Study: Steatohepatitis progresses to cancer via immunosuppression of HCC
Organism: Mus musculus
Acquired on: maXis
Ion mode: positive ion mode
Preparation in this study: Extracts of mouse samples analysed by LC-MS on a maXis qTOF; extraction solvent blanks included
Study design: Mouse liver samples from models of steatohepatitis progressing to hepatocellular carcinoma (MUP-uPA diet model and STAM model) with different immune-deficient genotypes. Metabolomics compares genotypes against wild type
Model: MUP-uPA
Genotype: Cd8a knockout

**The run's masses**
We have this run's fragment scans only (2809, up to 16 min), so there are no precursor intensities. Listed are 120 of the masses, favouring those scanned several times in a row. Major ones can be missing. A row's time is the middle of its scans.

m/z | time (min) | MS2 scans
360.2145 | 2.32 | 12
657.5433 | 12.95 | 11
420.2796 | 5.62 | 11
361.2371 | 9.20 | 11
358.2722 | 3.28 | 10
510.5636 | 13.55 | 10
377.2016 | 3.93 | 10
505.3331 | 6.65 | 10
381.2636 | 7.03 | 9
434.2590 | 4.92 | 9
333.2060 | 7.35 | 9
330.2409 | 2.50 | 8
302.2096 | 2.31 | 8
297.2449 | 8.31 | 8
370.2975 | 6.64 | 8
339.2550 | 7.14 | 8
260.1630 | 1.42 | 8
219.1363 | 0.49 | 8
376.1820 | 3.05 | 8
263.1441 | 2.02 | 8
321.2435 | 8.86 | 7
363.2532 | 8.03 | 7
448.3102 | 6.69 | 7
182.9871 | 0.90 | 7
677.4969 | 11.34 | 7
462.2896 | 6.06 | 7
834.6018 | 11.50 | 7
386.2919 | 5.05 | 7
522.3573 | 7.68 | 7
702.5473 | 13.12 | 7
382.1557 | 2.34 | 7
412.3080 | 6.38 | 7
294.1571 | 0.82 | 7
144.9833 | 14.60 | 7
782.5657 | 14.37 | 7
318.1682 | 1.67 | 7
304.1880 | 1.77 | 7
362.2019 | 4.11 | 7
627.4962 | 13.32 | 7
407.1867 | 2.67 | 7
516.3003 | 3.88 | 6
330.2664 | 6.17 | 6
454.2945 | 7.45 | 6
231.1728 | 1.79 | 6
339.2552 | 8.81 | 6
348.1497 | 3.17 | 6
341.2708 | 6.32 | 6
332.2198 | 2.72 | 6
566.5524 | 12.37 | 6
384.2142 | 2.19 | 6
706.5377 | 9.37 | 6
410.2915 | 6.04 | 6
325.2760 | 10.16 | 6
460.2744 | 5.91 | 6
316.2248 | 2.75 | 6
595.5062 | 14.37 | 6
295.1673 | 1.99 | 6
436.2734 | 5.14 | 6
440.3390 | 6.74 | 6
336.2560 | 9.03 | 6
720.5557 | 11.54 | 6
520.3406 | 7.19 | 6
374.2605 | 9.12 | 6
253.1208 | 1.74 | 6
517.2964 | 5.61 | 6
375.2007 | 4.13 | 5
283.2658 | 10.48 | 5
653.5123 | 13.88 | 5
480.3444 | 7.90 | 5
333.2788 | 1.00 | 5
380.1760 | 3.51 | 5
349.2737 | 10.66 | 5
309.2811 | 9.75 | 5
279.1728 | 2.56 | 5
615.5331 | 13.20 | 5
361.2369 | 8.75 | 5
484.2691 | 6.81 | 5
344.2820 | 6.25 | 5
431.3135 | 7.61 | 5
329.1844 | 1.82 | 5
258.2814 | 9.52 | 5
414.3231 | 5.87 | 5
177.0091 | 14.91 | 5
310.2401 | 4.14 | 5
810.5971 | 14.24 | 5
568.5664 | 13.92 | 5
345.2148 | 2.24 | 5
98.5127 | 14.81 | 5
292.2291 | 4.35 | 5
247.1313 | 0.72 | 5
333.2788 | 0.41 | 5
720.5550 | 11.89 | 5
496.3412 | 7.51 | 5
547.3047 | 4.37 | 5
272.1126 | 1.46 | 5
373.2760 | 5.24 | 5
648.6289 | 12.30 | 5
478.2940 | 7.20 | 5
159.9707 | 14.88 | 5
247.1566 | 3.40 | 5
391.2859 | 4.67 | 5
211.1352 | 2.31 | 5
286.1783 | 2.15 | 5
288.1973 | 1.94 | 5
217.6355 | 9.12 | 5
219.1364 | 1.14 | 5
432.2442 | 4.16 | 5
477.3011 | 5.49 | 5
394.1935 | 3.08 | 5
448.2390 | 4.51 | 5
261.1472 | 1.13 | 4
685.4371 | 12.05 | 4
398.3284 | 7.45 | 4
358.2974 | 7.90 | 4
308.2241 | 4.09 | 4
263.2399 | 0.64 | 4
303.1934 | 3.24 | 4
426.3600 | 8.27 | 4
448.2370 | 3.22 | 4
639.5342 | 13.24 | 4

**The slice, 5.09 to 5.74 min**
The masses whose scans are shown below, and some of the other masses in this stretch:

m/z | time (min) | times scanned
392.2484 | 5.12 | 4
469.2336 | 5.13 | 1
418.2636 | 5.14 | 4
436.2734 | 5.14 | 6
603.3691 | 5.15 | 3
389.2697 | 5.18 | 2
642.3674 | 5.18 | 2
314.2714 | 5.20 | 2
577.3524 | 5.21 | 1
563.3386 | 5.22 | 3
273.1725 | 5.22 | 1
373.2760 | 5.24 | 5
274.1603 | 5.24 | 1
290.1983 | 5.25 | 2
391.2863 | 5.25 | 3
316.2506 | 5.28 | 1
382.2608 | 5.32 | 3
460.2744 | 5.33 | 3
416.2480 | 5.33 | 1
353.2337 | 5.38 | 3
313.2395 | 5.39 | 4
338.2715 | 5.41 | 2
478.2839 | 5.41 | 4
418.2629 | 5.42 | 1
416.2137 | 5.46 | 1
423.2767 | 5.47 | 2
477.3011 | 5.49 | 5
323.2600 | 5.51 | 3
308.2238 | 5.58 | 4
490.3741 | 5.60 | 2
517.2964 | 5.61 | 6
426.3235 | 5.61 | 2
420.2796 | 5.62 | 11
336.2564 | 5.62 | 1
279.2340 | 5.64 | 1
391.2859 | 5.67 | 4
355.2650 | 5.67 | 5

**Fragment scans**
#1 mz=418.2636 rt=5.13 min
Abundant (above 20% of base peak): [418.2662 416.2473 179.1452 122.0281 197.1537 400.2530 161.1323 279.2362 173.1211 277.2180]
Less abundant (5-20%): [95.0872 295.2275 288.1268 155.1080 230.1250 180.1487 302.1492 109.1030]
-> Best ion formula, uncertain: C21H40NO5S+. Estimated probability 0.57.
Fragment ions: m/z 95.0872 C7H11+ | m/z 109.1030 C8H13+ | m/z 122.0281 C3H8NO2S+ | m/z 155.1080 C9H15O2+ | m/z 161.1323 C12H17+ | m/z 179.1452 C12H19O+ | m/z 197.1537 C12H21O2+ | m/z 230.1250 C11H20NO2S+ loss of C10H20O3 | m/z 277.2180 C18H29O2+ | m/z 279.2362 C18H31O2+ loss of C3H9NO3S | m/z 288.1268 C13H22NO4S+ loss of C8H18O | m/z 295.2275 C18H31O3+ loss of C3H9NO2S | m/z 400.2530 C21H38NO4S+ loss of H2O | m/z 418.2662 C21H40NO5S+ (precursor)

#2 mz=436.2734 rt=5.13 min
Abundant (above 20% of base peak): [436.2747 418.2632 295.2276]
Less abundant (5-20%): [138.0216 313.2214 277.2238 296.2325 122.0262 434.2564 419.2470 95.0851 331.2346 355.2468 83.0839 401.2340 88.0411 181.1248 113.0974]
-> Best ion formula, uncertain: C21H42NO6S+. Another ion of the same compound would help confirm this. Estimated probability 0.64.
Fragment ions: m/z 88.0411 C3H6NO2+ | m/z 95.0851 C7H11+ | m/z 113.0974 C7H13O+ | m/z 138.0216 C3H8NO3S+ | m/z 181.1248 C11H17O2+ | m/z 277.2238 C15H33O2S+ loss of C6H9NO4 | m/z 295.2276 C18H31O3+ | m/z 313.2214 C18H33O2S+ loss of C3H9NO4 | m/z 331.2346 C18H35O3S+ loss of C3H7NO3 | m/z 355.2468 C20H35O5+ | m/z 401.2340 C21H37O5S+ loss of H2O + NH3 | m/z 418.2632 C21H40NO5S+ loss of H2O | m/z 419.2470 C21H39O6S+ loss of NH3 | m/z 436.2747 C21H42NO6S+ (precursor)

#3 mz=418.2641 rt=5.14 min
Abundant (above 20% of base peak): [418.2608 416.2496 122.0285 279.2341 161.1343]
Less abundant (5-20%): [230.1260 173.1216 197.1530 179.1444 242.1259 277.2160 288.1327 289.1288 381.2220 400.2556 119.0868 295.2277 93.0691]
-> Best ion formula, uncertain: C21H40NO5S+. A better scan would help confirm this. Estimated probability 0.75.
Fragment ions: m/z 93.0691 C7H9+ | m/z 119.0868 C9H11+ | m/z 122.0285 C3H8NO2S+ | m/z 161.1343 C12H17+ | m/z 179.1444 C12H19O+ | m/z 197.1530 C12H21O2+ | m/z 277.2160 C18H29O2+ | m/z 279.2341 C18H31O2+ loss of C3H9NO3S | m/z 295.2277 C18H31O3+ loss of C3H9NO2S | m/z 400.2556 C21H38NO4S+ loss of H2O | m/z 418.2608 C21H40NO5S+ (precursor)

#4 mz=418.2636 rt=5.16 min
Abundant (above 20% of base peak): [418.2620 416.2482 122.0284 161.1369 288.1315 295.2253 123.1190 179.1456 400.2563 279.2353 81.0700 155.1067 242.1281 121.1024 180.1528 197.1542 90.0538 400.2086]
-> Best ion formula, uncertain: C21H40NO5S+. A better scan would help confirm this. Estimated probability 0.85.
Fragment ions: m/z 81.0700 C6H9+ | m/z 90.0538 C3H8NO2+ | m/z 121.1024 C9H13+ | m/z 122.0284 C3H8NO2S+ | m/z 123.1190 C9H15+ | m/z 155.1067 C9H15O2+ | m/z 161.1369 C9H21S+ | m/z 179.1456 C12H19O+ | m/z 197.1542 C12H21O2+ | m/z 279.2353 C18H31O2+ loss of C3H9NO3S | m/z 288.1315 C13H22NO4S+ loss of C8H18O | m/z 295.2253 C18H31O3+ loss of C3H9NO2S | m/z 400.2563 C21H38NO4S+ loss of H2O | m/z 418.2620 C21H40NO5S+ (precursor)
Ranked candidates: CC(O)C1CCC2C3CCC4CC(OS(=O)(=O)O)CCC4(C)C3CCC12C as [M+NH4]+: 0.04 | CCCCCCCCCCCCC=CC(SCC(N)C(=O)O)C(O)CC(=O)O as [M+H]+: 0.03 | CCCCCC(CC(=O)CCCCCCCCCC(=O)O)SCC(N)C(=O)O as [M+H]+ (in silico): 0.03 | not listed: 0.90

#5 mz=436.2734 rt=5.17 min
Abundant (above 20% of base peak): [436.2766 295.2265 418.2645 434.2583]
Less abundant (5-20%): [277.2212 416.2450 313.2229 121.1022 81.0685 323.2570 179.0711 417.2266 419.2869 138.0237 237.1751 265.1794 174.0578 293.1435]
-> Best ion formula, uncertain: C21H42NO6S+. Another ion of the same compound would help confirm this. Estimated probability 0.62.
Fragment ions: m/z 121.1022 C9H13+ | m/z 138.0237 C3H8NO3S+ | m/z 179.0711 C10H11O3+ | m/z 293.1435 C13H25O5S+ loss of C8H17NO | m/z 295.2265 C18H31O3+ | m/z 313.2229 C18H33O2S+ loss of C3H9NO4 | m/z 323.2570 C20H35O3+ | m/z 418.2645 C21H40NO5S+ loss of H2O | m/z 436.2766 C21H42NO6S+ (precursor)

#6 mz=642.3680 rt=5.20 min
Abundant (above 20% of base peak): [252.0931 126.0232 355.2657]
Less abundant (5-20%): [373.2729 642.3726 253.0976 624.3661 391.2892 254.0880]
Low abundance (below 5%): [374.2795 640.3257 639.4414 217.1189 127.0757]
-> Best ion formula, uncertain: C33H56NO9S+. A better scan would help confirm this. Estimated probability 0.82.
Fragment ions: m/z 126.0232 C2H8NO3S+ | m/z 127.0757 C7H11O2+ | m/z 252.0931 C9H18NO5S+ | m/z 373.2729 C24H37O3+ | m/z 624.3661 C33H54NO8S+ loss of H2O | m/z 642.3726 C33H56NO9S+ (precursor)

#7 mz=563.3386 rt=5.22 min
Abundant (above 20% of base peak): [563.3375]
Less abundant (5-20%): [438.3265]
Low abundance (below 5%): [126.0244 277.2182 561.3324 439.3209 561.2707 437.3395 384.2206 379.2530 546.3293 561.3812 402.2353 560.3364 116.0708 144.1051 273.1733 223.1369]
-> Best ion formula, uncertain: C27H51N2O8S+. A better scan would help confirm this. Estimated probability 0.65.
Fragment ions: m/z 116.0708 C5H10NO2+ | m/z 126.0244 C2H8NO3S+ | m/z 273.1733 C14H25O5+ | m/z 384.2206 C20H34NO4S+ loss of C7H17NO4 | m/z 402.2353 C20H36NO5S+ loss of C7H15NO3 | m/z 563.3375 C27H51N2O8S+ (precursor)
Ranked candidates for C27H50N2O8S [M+H]+: C[N+](C)(C)CC(CC(=O)[O-])OC(=O)CCCCCCCC=CCCCCCCCC(=O)NCCS(=O)(=O)O (in silico): 0.10 | not listed: 0.90

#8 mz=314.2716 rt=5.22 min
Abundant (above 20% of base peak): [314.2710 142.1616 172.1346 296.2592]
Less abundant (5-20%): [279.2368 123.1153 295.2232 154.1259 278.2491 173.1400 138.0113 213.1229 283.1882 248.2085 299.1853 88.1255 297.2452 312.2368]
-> Best ion formula, uncertain: C18H36NO3+.

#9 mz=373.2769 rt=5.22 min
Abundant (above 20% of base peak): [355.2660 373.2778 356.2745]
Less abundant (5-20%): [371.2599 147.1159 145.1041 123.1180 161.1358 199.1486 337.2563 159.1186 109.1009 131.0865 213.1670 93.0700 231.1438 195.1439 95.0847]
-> Best ion formula, uncertain: C24H37O3+. Estimated probability 0.86.
Fragment ions: m/z 93.0700 C7H9+ | m/z 95.0847 C7H11+ | m/z 109.1009 C8H13+ | m/z 123.1180 C9H15+ | m/z 131.0865 C10H11+ | m/z 147.1159 C11H15+ | m/z 159.1186 C12H15+ | m/z 199.1486 C15H19+ loss of C9H18O3 | m/z 213.1670 C16H21+ loss of C8H16O3 | m/z 337.2563 C24H33O+ loss of 2 H2O | m/z 355.2660 C24H35O2+ loss of H2O | m/z 373.2778 C24H37O3+ (precursor)

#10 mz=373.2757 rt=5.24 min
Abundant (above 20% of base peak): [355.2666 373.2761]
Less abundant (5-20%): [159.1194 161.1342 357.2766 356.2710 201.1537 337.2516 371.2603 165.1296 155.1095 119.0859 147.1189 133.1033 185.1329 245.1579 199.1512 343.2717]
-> Best ion formula, uncertain: C24H37O3+. Estimated probability 0.90.
Fragment ions: m/z 119.0859 C9H11+ | m/z 133.1033 C10H13+ | m/z 147.1189 C11H15+ | m/z 155.1095 C9H15O2+ | m/z 159.1194 C12H15+ | m/z 161.1342 C12H17+ | m/z 165.1296 C11H17O+ | m/z 185.1329 C14H17+ loss of C10H20O3 | m/z 199.1512 C15H19+ loss of C9H18O3 | m/z 245.1579 C16H21O2+ loss of C8H16O | m/z 337.2516 C24H33O+ loss of 2 H2O | m/z 355.2666 C24H35O2+ loss of H2O | m/z 373.2761 C24H37O3+ (precursor)

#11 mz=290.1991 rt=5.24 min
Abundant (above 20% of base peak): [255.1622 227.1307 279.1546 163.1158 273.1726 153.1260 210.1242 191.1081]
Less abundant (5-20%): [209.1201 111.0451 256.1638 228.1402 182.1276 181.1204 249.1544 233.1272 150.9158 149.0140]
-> Best ion formula, uncertain: C14H28NO5+. A better scan would help confirm this. Estimated probability 0.84.
Fragment ions: m/z 111.0451 C6H7O2+ | m/z 191.1081 C12H15O2+ | m/z 209.1201 C12H17O3+ | m/z 227.1307 C12H19O4+ | m/z 255.1622 C14H23O4+ loss of H2O + NH3 | m/z 273.1726 C14H25O5+ loss of NH3

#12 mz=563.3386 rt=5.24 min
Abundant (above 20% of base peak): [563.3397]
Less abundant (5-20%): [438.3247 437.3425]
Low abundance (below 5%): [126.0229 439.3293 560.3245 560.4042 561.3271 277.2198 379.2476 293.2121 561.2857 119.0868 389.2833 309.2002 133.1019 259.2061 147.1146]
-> Best ion formula, uncertain: C27H51N2O8S+. A better scan would help confirm this. Estimated probability 0.60.
Fragment ions: m/z 119.0868 C9H11+ | m/z 126.0229 C2H8NO3S+ | m/z 133.1019 C10H13+ | m/z 147.1146 C6H15N2O2+ | m/z 389.2833 C20H41N2O3S+ loss of C7H10O5 | m/z 563.3397 C27H51N2O8S+ (precursor)
Ranked candidates for C27H50N2O8S [M+H]+: C[N+](C)(C)CC(CC(=O)[O-])OC(=O)CCCCCCCC=CCCCCCCCC(=O)NCCS(=O)(=O)O (in silico): 0.10 | not listed: 0.90

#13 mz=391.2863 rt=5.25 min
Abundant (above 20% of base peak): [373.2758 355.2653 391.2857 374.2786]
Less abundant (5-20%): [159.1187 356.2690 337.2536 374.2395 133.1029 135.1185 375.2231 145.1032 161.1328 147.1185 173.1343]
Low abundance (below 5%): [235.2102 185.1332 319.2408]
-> The ion is C24H39O4+. Estimated probability 1.00.
Fragment ions: m/z 133.1029 C10H13+ | m/z 135.1185 C10H15+ | m/z 145.1032 C11H13+ | m/z 147.1185 C11H15+ | m/z 159.1187 C12H15+ | m/z 161.1328 C12H17+ | m/z 173.1343 C13H17+ | m/z 185.1332 C14H17+ | m/z 319.2408 C24H31+ | m/z 337.2536 C24H33O+ loss of 3 H2O | m/z 355.2653 C24H35O2+ loss of 2 H2O | m/z 373.2758 C24H37O3+ loss of H2O | m/z 391.2857 C24H39O4+ (precursor)
Ranked candidates: 3beta-Hydroxy-11-oxo-5beta-cholan-24-oic Acid, CC(CCC(=O)O)C1CCC2C3CCC4CC(O)CCC4(C)C3C(=O)CC12C as [M+H]+: 0.06 | cholic acid, CC(CCC(=O)O)C1CCC2C3C(O)CC4CC(O)CCC4(C)C3CC(O)C12C as [M+H-H2O]+: 0.04 | 3a,7k-chenodeoxy-cholic-acid, CC(CCC(=O)O)C1CCC2C3C(=O)CC4CC(O)CCC4(C)C3CCC12C as [M+H]+: 0.04 | not listed: 0.86

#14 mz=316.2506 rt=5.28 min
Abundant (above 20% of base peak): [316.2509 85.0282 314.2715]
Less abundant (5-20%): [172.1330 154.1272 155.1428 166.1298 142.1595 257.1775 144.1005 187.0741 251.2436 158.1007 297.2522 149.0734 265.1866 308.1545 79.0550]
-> Best ion formula, uncertain: C17H34NO4+. A better scan would help confirm this.

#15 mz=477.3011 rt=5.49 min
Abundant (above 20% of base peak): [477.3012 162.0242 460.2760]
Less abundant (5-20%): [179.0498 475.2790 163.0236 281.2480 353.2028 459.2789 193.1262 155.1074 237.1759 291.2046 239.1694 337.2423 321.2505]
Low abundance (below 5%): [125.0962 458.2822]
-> Best ion formula, uncertain: C29H42NaO4+. Another ion of the same compound would help confirm this.

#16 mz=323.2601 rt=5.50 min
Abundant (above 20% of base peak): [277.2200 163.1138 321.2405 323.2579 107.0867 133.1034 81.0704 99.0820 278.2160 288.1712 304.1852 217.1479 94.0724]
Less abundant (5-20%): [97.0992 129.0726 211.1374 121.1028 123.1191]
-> Best ion formula, uncertain: C20H35O3+. A better scan would help confirm this.

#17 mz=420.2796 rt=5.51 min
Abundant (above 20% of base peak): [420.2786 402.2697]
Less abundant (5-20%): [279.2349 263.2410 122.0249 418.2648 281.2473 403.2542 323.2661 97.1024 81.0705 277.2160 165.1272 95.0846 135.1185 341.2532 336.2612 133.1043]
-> Best ion formula, uncertain: C24H38NO5+. A better scan would help confirm this. Estimated probability 0.68.
Fragment ions: m/z 81.0705 C6H9+ | m/z 95.0846 C7H11+ | m/z 97.1024 C7H13+ | m/z 122.0249 C6H4NO2+ | m/z 135.1185 C10H15+ | m/z 165.1272 C11H17O+ | m/z 263.2410 C18H31O+ loss of C6H7NO4 | m/z 277.2160 C18H29O2+ loss of C6H9NO3 | m/z 279.2349 C18H31O2+ loss of C6H7NO3 | m/z 281.2473 C18H33O2+ loss of C6H5NO3 | m/z 341.2532 C23H33O2+ loss of CH5NO3 | m/z 402.2697 C24H36NO4+ loss of H2O | m/z 403.2542 C24H35O5+ loss of NH3 | m/z 420.2786 C24H38NO5+ (precursor)

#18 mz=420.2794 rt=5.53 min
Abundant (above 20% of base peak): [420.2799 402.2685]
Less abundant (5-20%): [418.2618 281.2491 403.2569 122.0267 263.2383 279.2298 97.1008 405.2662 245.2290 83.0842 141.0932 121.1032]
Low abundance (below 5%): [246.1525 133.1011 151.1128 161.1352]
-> Best ion formula, uncertain: C24H38NO5+. A better scan would help confirm this. Estimated probability 0.77.
Fragment ions: m/z 83.0842 C6H11+ | m/z 97.1008 C7H13+ | m/z 121.1032 C9H13+ | m/z 133.1011 C10H13+ | m/z 141.0932 C8H13O2+ | m/z 151.1128 C10H15O+ | m/z 161.1352 C12H17+ | m/z 245.2290 C18H29+ loss of C6H9NO5 | m/z 246.1525 C15H20NO2+ loss of C9H18O3 | m/z 263.2383 C18H31O+ loss of C6H7NO4 | m/z 281.2491 C18H33O2+ loss of C6H5NO3 | m/z 402.2685 C24H36NO4+ loss of H2O | m/z 420.2799 C24H38NO5+ (precursor)

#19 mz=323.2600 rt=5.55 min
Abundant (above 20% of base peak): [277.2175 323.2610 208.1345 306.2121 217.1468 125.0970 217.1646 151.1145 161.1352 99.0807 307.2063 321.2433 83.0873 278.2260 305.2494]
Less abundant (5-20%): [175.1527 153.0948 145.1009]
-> Best ion formula, uncertain: C20H35O3+.

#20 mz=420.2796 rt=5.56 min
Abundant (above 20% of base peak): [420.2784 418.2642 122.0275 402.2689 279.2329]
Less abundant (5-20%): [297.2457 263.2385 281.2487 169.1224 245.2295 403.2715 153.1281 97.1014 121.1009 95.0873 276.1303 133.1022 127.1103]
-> Ion C21H42NO5S+, likely [M+H]+ of C21H41NO5S; structure open. Estimated probability 0.76.
Fragment ions: m/z 95.0873 C7H11+ | m/z 97.1014 C7H13+ | m/z 121.1009 C9H13+ | m/z 122.0275 C3H8NO2S+ | m/z 133.1022 C10H13+ | m/z 153.1281 C10H17O+ | m/z 169.1224 C10H17O2+ | m/z 263.2385 C18H31O+ | m/z 276.1303 C12H22NO4S+ loss of C9H20O | m/z 279.2329 C18H31O2+ | m/z 281.2487 C18H33O2+ loss of C3H9NO3S | m/z 297.2457 C18H33O3+ loss of C3H9NO2S | m/z 402.2689 C21H40NO4S+ loss of H2O | m/z 420.2784 C21H42NO5S+ (precursor)

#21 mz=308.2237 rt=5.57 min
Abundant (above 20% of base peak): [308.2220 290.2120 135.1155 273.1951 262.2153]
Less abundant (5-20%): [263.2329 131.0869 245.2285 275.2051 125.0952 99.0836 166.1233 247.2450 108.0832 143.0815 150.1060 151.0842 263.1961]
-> Best ion formula, uncertain: C18H30NO3+.

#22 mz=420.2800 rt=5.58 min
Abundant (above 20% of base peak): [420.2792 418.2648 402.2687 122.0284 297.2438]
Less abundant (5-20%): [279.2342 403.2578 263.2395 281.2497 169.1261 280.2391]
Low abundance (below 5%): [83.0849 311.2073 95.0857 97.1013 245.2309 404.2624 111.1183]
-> Ion C21H42NO5S+, likely [M+H]+ of C21H41NO5S; structure open. Estimated probability 0.80.
Fragment ions: m/z 83.0849 C6H11+ | m/z 95.0857 C7H11+ | m/z 97.1013 C7H13+ | m/z 111.1183 C8H15+ | m/z 122.0284 C3H8NO2S+ | m/z 245.2309 C15H33S+ loss of C6H9NO5 | m/z 263.2395 C18H31O+ | m/z 279.2342 C18H31O2+ | m/z 281.2497 C18H33O2+ loss of C3H9NO3S | m/z 297.2438 C18H33O3+ loss of C3H9NO2S | m/z 311.2073 C18H31O2S+ | m/z 402.2687 C21H40NO4S+ loss of H2O | m/z 403.2578 C21H39O5S+ loss of NH3 | m/z 420.2792 C21H42NO5S+ (precursor)

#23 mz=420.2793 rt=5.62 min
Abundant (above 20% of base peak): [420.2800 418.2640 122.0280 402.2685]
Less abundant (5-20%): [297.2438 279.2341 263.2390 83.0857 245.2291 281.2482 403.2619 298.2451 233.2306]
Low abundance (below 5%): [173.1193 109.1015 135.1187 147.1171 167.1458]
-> Ion C21H42NO5S+, likely [M+H]+ of C21H41NO5S; structure open. Estimated probability 0.80.
Fragment ions: m/z 83.0857 C6H11+ | m/z 109.1015 C8H13+ | m/z 122.0280 C3H8NO2S+ | m/z 135.1187 C10H15+ | m/z 147.1171 C11H15+ | m/z 167.1458 C11H19O+ | m/z 173.1193 C9H17O3+ | m/z 233.2306 C17H29+ | m/z 263.2390 C18H31O+ | m/z 279.2341 C18H31O2+ | m/z 281.2482 C18H33O2+ loss of C3H9NO3S | m/z 297.2438 C18H33O3+ loss of C3H9NO2S | m/z 402.2685 C21H40NO4S+ loss of H2O | m/z 420.2800 C21H42NO5S+ (precursor)

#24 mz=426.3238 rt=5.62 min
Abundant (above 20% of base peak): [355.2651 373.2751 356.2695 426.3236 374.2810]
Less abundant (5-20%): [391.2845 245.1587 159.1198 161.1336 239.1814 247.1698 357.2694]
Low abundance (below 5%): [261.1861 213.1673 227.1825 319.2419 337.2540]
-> cholic acid, CC(CCC(=O)O)C1CCC2C3C(O)CC4CC(O)CCC4(C)C3CC(O)C12C or a close isomer (C24H40O5, [M+NH4]+). Estimated probability 0.96.
Fragment ions: m/z 159.1198 C12H15+ | m/z 161.1336 C12H17+ | m/z 213.1673 C16H21+ | m/z 227.1825 C17H23+ | m/z 337.2540 C24H33O+ | m/z 355.2651 C24H35O2+ | m/z 373.2751 C24H37O3+ loss of 2 H2O + NH3 | m/z 391.2845 C24H39O4+ loss of H2O + NH3 | m/z 426.3236 C24H44NO5+ (precursor)
Ranked candidates for C24H40O5 [M+NH4]+: cholic acid, CC(CCC(=O)O)C1CCC2C3C(O)CC4CC(O)CCC4(C)C3CC(O)C12C: 0.44 | Muricholic acid, CC(CCC(=O)O)C1CCC2C3C(O)C(O)C4CC(O)CCC4(C)C3CCC12C: 0.10 | CC(CCC(=O)O)C1C(O)CC2C3C(O)CC4CCCCC4(C)C3CC(O)C21C: 0.07 | CC(CCC(=O)O)C1CC(O)C2C3CCC4CC(O)CCC4(C)C3C(O)CC12C: 0.05 | 1,3,12-Trihydroxycholan-24-oic acid, CC(CCC(=O)O)C1CCC2C3CCC4CC(O)CC(O)C4(C)C3CC(O)C12C: 0.04 | not listed: 0.30

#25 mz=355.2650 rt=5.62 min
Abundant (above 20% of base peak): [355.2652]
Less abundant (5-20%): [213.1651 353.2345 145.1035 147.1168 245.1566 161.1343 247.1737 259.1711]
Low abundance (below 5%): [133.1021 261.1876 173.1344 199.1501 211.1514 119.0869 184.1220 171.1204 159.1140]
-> Best ion formula, uncertain: C24H35O2+. Estimated probability 0.83.
Fragment ions: m/z 119.0869 C9H11+ | m/z 133.1021 C10H13+ | m/z 145.1035 C11H13+ | m/z 147.1168 C11H15+ | m/z 161.1343 C12H17+ loss of C12H18O2 | m/z 173.1344 C13H17+ loss of C11H18O2 | m/z 199.1501 C15H19+ loss of C9H16O2 | m/z 211.1514 C16H19+ loss of C8H16O2 | m/z 213.1651 C16H21+ loss of C8H14O2 | m/z 245.1566 C16H21O2+ loss of C8H14 | m/z 247.1737 C16H23O2+ loss of C8H12 | m/z 259.1711 C17H23O2+ loss of C7H12 | m/z 261.1876 C17H25O2+ loss of C7H10 | m/z 355.2652 C24H35O2+ (precursor)

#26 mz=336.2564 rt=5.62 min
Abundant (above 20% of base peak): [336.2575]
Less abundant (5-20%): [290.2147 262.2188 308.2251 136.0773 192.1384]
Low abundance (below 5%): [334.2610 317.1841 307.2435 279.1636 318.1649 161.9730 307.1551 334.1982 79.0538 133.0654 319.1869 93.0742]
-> Ion C20H34NO3+, likely [M+H]+ of C20H33NO3; structure open. A better scan would help confirm this. Estimated probability 0.70.
Fragment ions: m/z 79.0538 C6H7+ | m/z 133.0654 C9H9O+ | m/z 136.0773 C8H10NO+ | m/z 192.1384 C12H18NO+ loss of C8H16O2 | m/z 262.2188 C17H28NO+ loss of C3H6O2 | m/z 290.2147 C18H28NO2+ loss of C2H6O | m/z 308.2251 C18H30NO3+ loss of C2H4 | m/z 336.2575 C20H34NO3+ (precursor)

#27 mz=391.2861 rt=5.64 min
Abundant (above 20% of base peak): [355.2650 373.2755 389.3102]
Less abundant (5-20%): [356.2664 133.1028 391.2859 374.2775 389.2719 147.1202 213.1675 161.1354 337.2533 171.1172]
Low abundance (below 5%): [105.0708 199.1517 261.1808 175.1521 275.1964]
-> Comes out with scan 24, and the two masses fit one molecule, C24H40O5, as [M+NH4]+ there and [M+H-H2O]+ here. [M+H-H2O]+ of C24H40O5; probably cholic acid, CC(CCC(=O)O)C1CCC2C3C(O)CC4CC(O)CCC4(C)C3CC(O)C12C or a near isomer. Estimated probability 0.74. Class: Steroids and steroid derivatives.
Fragment ions: m/z 105.0708 C8H9+ | m/z 133.1028 C10H13+ | m/z 161.1354 C12H17+ | m/z 171.1172 C13H15+ | m/z 199.1517 C15H19+ loss of C9H20O4 | m/z 213.1675 C16H21+ loss of C8H18O4 | m/z 337.2533 C24H33O+ loss of 3 H2O | m/z 355.2650 C24H35O2+ loss of 2 H2O | m/z 373.2755 C24H37O3+ loss of H2O | m/z 391.2859 C24H39O4+ (precursor)
Ranked candidates: cholic acid, CC(CCC(=O)O)C1CCC2C3C(O)CC4CC(O)CCC4(C)C3CC(O)C12C as [M+H-H2O]+: 0.35 | CC(CCC(=O)O)C1CCC2C3CCC4CC(O)CCC4(C)C34OC4CC12C as [M+H]+: 0.04 | 3beta-Hydroxy-11-oxo-5beta-cholan-24-oic Acid, CC(CCC(=O)O)C1CCC2C3CCC4CC(O)CCC4(C)C3C(=O)CC12C as [M+H]+: 0.04 | CC(CCC(=O)O)C1CCC2C3C(O)CC4CC(O)CCC4(C)C3C(O)CC12C as [M+H-H2O]+: 0.04 | 3alpha,12alpha,15alpha-Trihydroxy-5beta-cholan-24-oic Acid, CC(CCC(=O)O)C1CC(O)C2C3CCC4CC(O)CCC4(C)C3CC(O)C12C as [M+H-H2O]+: 0.04 | not listed: 0.49

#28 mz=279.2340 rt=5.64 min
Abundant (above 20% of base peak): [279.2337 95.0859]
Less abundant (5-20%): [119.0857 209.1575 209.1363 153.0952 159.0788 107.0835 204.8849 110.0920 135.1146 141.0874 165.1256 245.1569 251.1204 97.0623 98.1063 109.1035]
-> Best ion formula, uncertain: C18H31O2+.

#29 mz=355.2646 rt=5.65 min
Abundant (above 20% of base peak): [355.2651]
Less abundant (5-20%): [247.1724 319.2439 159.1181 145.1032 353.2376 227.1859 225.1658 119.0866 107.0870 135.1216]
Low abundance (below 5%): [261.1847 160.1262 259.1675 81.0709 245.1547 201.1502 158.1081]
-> Best ion formula, uncertain: C24H35O2+. Estimated probability 0.59.
Fragment ions: m/z 81.0709 C6H9+ | m/z 107.0870 C8H11+ | m/z 119.0866 C9H11+ | m/z 145.1032 C11H13+ | m/z 159.1181 C12H15+ loss of C12H20O2 | m/z 225.1658 C17H21+ loss of C7H14O2 | m/z 245.1547 C16H21O2+ loss of C8H14 | m/z 247.1724 C16H23O2+ loss of C8H12 | m/z 261.1847 C17H25O2+ loss of C7H10 | m/z 319.2439 C24H31+ loss of 2 H2O | m/z 355.2651 C24H35O2+ (precursor)

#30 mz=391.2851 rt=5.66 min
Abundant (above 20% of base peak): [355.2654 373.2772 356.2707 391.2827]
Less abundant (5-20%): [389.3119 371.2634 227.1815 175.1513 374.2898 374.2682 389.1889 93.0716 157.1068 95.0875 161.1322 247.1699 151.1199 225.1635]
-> Elutes with scan 24, and the two masses fit one molecule, C24H40O5, as [M+NH4]+ there and [M+H-H2O]+ here. That would make the ion C24H39O4+.
Fragment ions: m/z 93.0716 C7H9+ | m/z 95.0875 C7H11+ | m/z 161.1322 C12H17+ | m/z 175.1513 C13H19+ | m/z 227.1815 C17H23+ loss of C7H16O4 | m/z 247.1699 C16H23O2+ loss of C8H16O2 | m/z 355.2654 C24H35O2+ loss of 2 H2O | m/z 373.2772 C24H37O3+ loss of H2O | m/z 391.2827 C24H39O4+ (precursor)

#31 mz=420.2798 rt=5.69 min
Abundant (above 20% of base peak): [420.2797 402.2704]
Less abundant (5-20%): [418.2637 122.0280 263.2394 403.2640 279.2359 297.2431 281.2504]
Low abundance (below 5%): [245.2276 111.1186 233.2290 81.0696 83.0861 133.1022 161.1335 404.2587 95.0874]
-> Ion C21H42NO5S+, likely [M+H]+ of C21H41NO5S; structure open. Estimated probability 0.80.
Fragment ions: m/z 81.0696 C6H9+ | m/z 83.0861 C6H11+ | m/z 95.0874 C7H11+ | m/z 111.1186 C8H15+ | m/z 122.0280 C3H8NO2S+ | m/z 133.1022 C10H13+ | m/z 161.1335 C12H17+ | m/z 233.2290 C17H29+ | m/z 245.2276 C18H29+ | m/z 263.2394 C18H31O+ | m/z 279.2359 C18H31O2+ | m/z 281.2504 C18H33O2+ loss of C3H9NO3S | m/z 297.2431 C18H33O3+ loss of C3H9NO2S | m/z 402.2704 C21H40NO4S+ loss of H2O | m/z 420.2797 C21H42NO5S+ (precursor)

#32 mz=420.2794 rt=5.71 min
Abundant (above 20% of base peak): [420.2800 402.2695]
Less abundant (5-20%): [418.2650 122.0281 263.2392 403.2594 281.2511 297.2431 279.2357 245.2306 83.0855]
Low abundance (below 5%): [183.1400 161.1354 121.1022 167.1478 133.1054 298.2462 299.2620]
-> Ion C21H42NO5S+, likely [M+H]+ of C21H41NO5S; structure open. Estimated probability 0.79.
Fragment ions: m/z 83.0855 C6H11+ | m/z 121.1022 C9H13+ | m/z 122.0281 C3H8NO2S+ | m/z 133.1054 C7H17S+ | m/z 183.1400 C11H19O2+ | m/z 263.2392 C18H31O+ | m/z 279.2357 C18H31O2+ | m/z 281.2511 C18H33O2+ loss of C3H9NO3S | m/z 297.2431 C18H33O3+ loss of C3H9NO2S | m/z 299.2620 C18H35O3+ loss of C3H7NO2S | m/z 402.2695 C21H40NO4S+ loss of H2O | m/z 420.2800 C21H42NO5S+ (precursor)

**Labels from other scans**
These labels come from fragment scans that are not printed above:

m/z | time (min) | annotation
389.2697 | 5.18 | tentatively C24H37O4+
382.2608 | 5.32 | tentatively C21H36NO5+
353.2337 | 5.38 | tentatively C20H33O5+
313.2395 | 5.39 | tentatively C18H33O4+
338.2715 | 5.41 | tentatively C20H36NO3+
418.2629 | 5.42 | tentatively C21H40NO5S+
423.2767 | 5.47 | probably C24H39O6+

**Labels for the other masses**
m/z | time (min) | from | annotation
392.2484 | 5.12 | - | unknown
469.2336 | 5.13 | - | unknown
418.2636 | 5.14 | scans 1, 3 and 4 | tentatively C21H40NO5S+
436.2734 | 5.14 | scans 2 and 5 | tentatively C21H42NO6S+
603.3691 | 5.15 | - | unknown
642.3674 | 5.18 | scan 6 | tentatively C33H56NO9S+
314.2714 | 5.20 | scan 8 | tentatively C18H36NO3+
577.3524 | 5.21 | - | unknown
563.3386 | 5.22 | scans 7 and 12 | tentatively C27H51N2O8S+
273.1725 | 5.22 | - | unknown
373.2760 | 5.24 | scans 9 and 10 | tentatively C24H37O3+
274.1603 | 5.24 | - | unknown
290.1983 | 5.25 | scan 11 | tentatively C14H28NO5+
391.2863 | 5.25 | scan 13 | C24H39O4+
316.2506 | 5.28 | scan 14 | tentatively C17H34NO4+
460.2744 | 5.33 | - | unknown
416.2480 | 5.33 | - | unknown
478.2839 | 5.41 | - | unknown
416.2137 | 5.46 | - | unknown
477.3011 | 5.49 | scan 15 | tentatively C29H42NaO4+
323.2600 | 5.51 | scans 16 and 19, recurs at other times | tentatively C20H35O3+ (perhaps background, or a peak's tail)
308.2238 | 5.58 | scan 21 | tentatively C18H30NO3+
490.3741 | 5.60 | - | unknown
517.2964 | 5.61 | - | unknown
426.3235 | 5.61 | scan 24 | cholic acid or an isomer, C24H40O5 [M+NH4]+
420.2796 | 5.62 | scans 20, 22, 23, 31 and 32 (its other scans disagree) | probably C21H41NO5S [M+H]+
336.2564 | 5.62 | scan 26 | probably C20H33NO3 [M+H]+
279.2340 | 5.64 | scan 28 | tentatively C18H31O2+
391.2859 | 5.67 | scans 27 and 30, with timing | probably [M+H-H2O]+ of the molecule that gives 426.3235 (cholic acid or an isomer)
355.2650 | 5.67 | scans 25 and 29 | tentatively C24H35O2+

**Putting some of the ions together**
- At 5.61 min, 2 masses probably come from one molecule, cholic acid or an isomer (C24H40O5): 426.3235 [M+NH4]+ and 391.2859 [M+H-H2O]+.